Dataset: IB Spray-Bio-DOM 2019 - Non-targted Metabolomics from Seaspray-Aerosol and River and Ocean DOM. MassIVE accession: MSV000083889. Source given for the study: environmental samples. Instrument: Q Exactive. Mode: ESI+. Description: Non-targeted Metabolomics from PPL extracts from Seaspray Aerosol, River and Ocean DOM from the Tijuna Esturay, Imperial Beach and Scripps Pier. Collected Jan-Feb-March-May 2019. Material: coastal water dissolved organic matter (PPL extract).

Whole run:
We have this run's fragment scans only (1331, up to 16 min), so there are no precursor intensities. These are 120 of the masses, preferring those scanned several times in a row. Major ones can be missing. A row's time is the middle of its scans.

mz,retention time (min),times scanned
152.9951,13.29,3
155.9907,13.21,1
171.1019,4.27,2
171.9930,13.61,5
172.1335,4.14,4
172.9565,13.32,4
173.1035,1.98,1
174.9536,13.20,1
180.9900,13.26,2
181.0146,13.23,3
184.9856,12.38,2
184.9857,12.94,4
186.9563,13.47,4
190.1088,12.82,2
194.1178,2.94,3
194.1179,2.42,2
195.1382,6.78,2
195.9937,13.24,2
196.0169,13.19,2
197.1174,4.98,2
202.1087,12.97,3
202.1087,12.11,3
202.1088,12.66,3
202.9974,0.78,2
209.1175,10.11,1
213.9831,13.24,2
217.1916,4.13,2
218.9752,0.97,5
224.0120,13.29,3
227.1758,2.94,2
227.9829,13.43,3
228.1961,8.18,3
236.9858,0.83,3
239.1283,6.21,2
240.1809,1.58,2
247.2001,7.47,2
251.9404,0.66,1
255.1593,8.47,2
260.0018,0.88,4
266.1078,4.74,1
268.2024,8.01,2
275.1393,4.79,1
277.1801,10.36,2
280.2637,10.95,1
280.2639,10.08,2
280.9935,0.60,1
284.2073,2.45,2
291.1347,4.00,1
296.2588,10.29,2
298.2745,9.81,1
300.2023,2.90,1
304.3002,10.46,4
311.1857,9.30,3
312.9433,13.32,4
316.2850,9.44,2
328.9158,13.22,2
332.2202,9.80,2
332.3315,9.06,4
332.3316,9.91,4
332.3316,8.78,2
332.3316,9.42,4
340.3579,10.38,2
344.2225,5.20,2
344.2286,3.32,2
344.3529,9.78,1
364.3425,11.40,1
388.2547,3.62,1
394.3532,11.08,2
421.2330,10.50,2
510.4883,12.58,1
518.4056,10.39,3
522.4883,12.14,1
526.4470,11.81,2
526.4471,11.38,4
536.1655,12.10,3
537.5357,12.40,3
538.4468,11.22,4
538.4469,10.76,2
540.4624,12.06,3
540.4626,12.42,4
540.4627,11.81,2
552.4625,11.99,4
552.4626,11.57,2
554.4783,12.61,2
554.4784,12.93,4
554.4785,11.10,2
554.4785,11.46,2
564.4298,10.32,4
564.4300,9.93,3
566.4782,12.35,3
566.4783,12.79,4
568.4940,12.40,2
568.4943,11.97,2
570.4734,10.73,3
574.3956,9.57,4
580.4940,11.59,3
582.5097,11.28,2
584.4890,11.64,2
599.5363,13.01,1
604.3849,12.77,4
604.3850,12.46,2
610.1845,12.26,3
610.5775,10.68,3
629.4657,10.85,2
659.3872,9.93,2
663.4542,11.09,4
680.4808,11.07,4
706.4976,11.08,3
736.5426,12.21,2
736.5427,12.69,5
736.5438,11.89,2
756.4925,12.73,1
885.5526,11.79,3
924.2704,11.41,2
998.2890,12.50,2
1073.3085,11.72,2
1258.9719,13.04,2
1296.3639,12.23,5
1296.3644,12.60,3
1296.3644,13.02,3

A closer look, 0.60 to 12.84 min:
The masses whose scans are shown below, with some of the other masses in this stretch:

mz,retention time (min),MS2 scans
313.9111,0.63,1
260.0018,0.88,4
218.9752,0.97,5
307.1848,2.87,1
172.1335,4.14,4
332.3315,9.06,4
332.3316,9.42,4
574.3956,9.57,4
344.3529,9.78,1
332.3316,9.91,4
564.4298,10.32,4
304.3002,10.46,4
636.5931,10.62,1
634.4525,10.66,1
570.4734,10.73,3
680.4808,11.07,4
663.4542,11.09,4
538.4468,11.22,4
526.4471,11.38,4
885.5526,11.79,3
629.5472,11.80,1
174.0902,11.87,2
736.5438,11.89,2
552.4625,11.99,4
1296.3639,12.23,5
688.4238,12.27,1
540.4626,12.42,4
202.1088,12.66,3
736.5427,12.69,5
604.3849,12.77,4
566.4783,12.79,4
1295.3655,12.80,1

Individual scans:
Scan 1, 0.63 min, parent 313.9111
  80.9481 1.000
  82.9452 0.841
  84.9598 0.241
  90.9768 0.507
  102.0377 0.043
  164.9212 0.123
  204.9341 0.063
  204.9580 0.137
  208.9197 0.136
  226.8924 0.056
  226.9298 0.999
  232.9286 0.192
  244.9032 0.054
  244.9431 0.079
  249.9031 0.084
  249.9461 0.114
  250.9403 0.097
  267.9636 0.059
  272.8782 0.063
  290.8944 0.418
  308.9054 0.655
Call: Reads as inorganic or metal-containing ion.

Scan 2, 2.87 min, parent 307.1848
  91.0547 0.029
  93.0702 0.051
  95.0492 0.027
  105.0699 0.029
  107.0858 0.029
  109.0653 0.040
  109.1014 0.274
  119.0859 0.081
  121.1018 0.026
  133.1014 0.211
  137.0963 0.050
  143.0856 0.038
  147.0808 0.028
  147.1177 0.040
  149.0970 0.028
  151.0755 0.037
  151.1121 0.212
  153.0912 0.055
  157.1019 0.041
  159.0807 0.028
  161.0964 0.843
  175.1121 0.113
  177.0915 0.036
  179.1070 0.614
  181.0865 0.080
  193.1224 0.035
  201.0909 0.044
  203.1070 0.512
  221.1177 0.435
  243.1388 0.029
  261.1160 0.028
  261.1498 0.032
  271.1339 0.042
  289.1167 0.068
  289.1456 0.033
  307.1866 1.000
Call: Fragments with one fitting formula: 151.1121 C10H15O+, 137.0963 C9H13O+, 133.1014 C10H13+, 119.0859 C9H11+, 109.1014 C8H13+, 93.0702 C7H9+. No confident formula. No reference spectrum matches.

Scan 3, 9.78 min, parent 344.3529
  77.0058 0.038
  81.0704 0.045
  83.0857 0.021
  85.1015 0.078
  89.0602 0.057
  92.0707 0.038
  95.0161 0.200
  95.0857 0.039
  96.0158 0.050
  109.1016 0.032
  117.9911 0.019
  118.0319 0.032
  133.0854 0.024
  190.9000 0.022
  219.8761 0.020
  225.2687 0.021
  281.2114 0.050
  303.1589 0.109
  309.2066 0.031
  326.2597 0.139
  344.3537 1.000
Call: Fragments with one fitting formula: 109.1016 C8H13+, 95.0857 C7H11+, 92.0707 C3H10NO2+, 89.0602 C4H9O2+, 85.1015 C6H13+, 83.0857 C6H11+, 81.0704 C6H9+. No confident formula. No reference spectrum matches.

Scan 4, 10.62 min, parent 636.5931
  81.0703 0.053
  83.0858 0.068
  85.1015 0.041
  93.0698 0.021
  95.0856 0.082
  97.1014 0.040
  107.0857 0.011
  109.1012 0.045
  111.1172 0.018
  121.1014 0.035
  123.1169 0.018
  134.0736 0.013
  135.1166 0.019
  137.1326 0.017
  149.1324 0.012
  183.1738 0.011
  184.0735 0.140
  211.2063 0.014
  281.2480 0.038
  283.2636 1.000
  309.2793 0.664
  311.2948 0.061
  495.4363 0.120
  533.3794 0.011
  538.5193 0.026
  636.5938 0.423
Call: C40H78NO4+; most likely C40H78NO4 as [M]+. No structure assigned.
Fragment ions:
636.5938 C40H78NO4+ (precursor)
311.2948 C20H39O2+
309.2793 C20H37O2+
283.2636 C18H35O2+
109.1012 C8H13+
95.0856 C7H11+
85.1015 C6H13+
83.0858 C6H11+
81.0703 C6H9+
Candidates for C40H78NO4 [M]+, with the chance of each:
CCCCCCCCC=CCCCCCCCC(=O)OCC[N+](C)(C)CCOC(=O)CCCCCCCCCCCCCCC (in silico): 21%
none of these: 79%

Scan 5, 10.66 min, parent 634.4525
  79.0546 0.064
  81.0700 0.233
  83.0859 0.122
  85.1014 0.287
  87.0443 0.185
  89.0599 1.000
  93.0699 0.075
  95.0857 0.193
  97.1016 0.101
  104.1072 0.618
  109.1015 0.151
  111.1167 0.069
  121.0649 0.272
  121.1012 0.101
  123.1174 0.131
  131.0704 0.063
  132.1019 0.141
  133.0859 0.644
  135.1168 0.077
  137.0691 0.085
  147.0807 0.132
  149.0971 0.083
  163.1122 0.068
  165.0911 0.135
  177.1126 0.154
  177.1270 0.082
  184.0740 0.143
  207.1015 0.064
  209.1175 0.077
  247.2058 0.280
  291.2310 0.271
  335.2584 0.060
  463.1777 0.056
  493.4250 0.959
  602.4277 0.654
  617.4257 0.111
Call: Best ion formula, uncertain: C33H64NO10+.
Fragment ions:
617.4257 C33H61O10+
602.4277 C32H60NO9+
493.4250 C31H57O4+
335.2584 C21H35O3+
247.2058 C17H27O+
209.1175 C12H17O3+
207.1015 C12H15O3+
177.1270 C12H17O+
177.1126 C8H17O4+
165.0911 C10H13O2+
163.1122 C11H15O+
149.0971 C10H13O+
147.0807 C10H11O+
135.1168 C10H15+
133.0859 C6H13O3+
131.0704 C6H11O3+
123.1174 C9H15+
121.1012 C9H13+
121.0649 C8H9O+
111.1167 C8H15+
109.1015 C8H13+
97.1016 C7H13+
95.0857 C7H11+
93.0699 C7H9+
89.0599 C4H9O2+
87.0443 C4H7O2+
85.1014 C6H13+
83.0859 C6H11+
81.0700 C6H9+
79.0546 C6H7+

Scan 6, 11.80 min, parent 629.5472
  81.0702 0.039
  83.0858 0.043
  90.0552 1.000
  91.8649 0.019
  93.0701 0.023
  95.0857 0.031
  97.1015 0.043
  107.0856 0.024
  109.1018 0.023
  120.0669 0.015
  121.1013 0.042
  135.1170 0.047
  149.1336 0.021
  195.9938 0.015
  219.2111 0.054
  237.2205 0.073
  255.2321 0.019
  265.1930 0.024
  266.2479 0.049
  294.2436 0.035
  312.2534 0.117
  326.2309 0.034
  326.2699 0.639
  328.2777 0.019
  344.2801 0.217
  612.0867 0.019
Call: Formula candidates: C36H73N2O6+ 0.64. Assuming C36H73N2O6+: peaks explained: 344.2801 C19H38NO4+, 326.2699 C19H36NO3+, 312.2534 C18H34NO3+, 266.2479 C17H32NO+, 219.2111 C16H27+, 135.1170 C10H15+, 121.1013 C9H13+, 97.1015 C7H13+, 90.0552 C3H8NO2+, 83.0858 C6H11+. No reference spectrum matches.

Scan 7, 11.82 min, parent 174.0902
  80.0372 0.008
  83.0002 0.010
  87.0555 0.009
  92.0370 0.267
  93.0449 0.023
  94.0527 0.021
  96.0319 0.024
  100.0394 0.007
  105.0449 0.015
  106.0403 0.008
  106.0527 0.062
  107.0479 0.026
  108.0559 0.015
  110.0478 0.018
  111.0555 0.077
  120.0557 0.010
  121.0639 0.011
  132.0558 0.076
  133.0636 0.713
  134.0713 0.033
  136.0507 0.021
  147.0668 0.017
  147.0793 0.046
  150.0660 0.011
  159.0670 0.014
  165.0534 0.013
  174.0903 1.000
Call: Fragments with one fitting formula: 132.0558 C7H6N3+. No confident formula. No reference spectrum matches.

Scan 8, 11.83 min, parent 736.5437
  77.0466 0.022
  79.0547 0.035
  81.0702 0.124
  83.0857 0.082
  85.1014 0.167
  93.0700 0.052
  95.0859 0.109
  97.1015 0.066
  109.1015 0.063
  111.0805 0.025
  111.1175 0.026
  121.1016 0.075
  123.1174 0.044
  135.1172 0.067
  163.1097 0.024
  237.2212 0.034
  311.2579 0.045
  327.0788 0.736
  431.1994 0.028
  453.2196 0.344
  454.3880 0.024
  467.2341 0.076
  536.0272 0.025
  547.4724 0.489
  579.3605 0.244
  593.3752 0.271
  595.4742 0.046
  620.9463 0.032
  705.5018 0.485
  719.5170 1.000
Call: Best ion formula, uncertain: C46H75NO4P+. This ion alone may not settle the call.
Fragment ions:
719.5170 C46H72O4P+
705.5018 C45H70O4P+
593.3752 C37H54O4P+
579.3605 C36H52O4P+
467.2341 C28H36O4P+
453.2196 C27H34O4P+
327.0788 C18H16O4P+
135.1172 C10H15+
123.1174 C9H15+
121.1016 C9H13+
109.1015 C8H13+
97.1015 C7H13+
95.0859 C7H11+
93.0700 C7H9+
85.1014 C6H13+
83.0857 C6H11+
81.0702 C6H9+

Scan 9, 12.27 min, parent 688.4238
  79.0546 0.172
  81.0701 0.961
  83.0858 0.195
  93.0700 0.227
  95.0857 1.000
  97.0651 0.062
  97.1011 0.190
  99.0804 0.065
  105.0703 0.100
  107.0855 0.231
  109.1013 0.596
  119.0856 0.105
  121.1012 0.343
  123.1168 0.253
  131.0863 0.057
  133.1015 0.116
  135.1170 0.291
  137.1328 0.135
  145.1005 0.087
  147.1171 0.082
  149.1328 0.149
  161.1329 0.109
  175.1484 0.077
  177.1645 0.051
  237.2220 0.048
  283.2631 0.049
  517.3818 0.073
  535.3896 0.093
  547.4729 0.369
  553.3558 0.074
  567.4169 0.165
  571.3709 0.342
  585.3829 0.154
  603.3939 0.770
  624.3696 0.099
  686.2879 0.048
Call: Fragments with one fitting formula: 161.1329 C12H17+, 149.1328 C11H17+, 147.1171 C11H15+, 137.1328 C10H17+, 135.1170 C10H15+, 133.1015 C10H13+, 123.1168 C9H15+, 121.1012 C9H13+, 119.0856 C9H11+, 109.1013 C8H13+, 107.0855 C8H11+, 105.0703 C8H9+, 99.0804 C6H11O+, 97.1011 C7H13+, 97.0651 C6H9O+, 95.0857 C7H11+, 93.0700 C7H9+, 83.0858 C6H11+, 81.0701 C6H9+, 79.0546 C6H7+. No confident formula. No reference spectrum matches.

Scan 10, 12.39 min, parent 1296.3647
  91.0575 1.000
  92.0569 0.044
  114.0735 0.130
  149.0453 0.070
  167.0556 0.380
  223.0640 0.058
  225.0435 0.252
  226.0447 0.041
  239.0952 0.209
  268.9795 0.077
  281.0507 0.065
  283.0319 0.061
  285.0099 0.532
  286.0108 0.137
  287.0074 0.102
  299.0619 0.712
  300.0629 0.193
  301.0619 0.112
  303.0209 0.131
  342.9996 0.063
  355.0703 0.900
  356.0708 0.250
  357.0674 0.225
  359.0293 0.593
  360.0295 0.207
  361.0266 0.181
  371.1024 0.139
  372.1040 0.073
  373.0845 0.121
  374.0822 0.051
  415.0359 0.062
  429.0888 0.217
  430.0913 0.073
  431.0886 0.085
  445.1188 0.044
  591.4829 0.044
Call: Reads as siloxane background ion.

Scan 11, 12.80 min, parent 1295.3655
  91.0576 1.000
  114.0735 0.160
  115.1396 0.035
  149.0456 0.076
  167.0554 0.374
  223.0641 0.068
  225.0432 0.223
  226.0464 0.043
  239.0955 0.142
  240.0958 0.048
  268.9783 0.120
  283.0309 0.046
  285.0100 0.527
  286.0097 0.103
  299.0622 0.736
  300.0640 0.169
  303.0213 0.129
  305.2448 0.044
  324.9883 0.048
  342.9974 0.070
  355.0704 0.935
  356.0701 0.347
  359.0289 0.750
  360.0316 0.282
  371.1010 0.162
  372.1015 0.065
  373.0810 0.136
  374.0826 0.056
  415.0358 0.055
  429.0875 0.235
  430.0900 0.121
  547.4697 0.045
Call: Reads as siloxane background ion.

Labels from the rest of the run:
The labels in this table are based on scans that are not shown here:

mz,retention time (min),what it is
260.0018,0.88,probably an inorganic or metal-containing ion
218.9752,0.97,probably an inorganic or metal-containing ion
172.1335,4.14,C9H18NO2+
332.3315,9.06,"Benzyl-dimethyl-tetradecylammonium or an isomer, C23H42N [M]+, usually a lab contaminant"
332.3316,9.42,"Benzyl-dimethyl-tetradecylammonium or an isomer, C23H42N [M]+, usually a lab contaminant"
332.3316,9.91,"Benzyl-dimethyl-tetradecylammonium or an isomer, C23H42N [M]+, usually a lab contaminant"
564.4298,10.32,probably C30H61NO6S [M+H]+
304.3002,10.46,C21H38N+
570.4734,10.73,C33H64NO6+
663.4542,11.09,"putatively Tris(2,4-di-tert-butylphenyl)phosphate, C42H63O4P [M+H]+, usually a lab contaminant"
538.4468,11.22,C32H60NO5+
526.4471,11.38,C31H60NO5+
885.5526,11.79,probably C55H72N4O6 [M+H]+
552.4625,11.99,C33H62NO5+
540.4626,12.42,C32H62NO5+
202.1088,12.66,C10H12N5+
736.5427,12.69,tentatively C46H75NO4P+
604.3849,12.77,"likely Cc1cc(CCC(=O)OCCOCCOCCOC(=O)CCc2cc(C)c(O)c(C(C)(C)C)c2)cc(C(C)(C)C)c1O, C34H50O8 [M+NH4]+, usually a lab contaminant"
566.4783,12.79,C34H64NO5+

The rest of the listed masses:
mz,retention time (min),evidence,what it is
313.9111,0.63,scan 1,probably an inorganic or metal-containing ion
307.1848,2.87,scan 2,unknown
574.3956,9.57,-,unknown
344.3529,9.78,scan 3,unknown
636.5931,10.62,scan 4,probably C40H78NO4 [M]+
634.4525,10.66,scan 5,tentatively C33H64NO10+
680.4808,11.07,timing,"probably [M+NH4]+ of the molecule that gives 663.4542 (putatively Tris(2,4-di-tert-butylphenyl)phosphate), usually a lab contaminant"
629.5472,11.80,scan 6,unknown
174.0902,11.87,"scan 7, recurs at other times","unknown (perhaps background, or a peak's tail)"
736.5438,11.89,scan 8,tentatively C46H75NO4P+
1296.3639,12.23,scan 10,probably a siloxane background ion
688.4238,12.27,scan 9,unknown
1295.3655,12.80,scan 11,probably a siloxane background ion

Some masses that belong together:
- At 11.09 min, 2 masses probably come from one molecule, putatively Tris(2,4-di-tert-butylphenyl)phosphate (C42H63O4P), usually a lab contaminant: 663.4542 [M+H]+ and 680.4808 [M+NH4]+.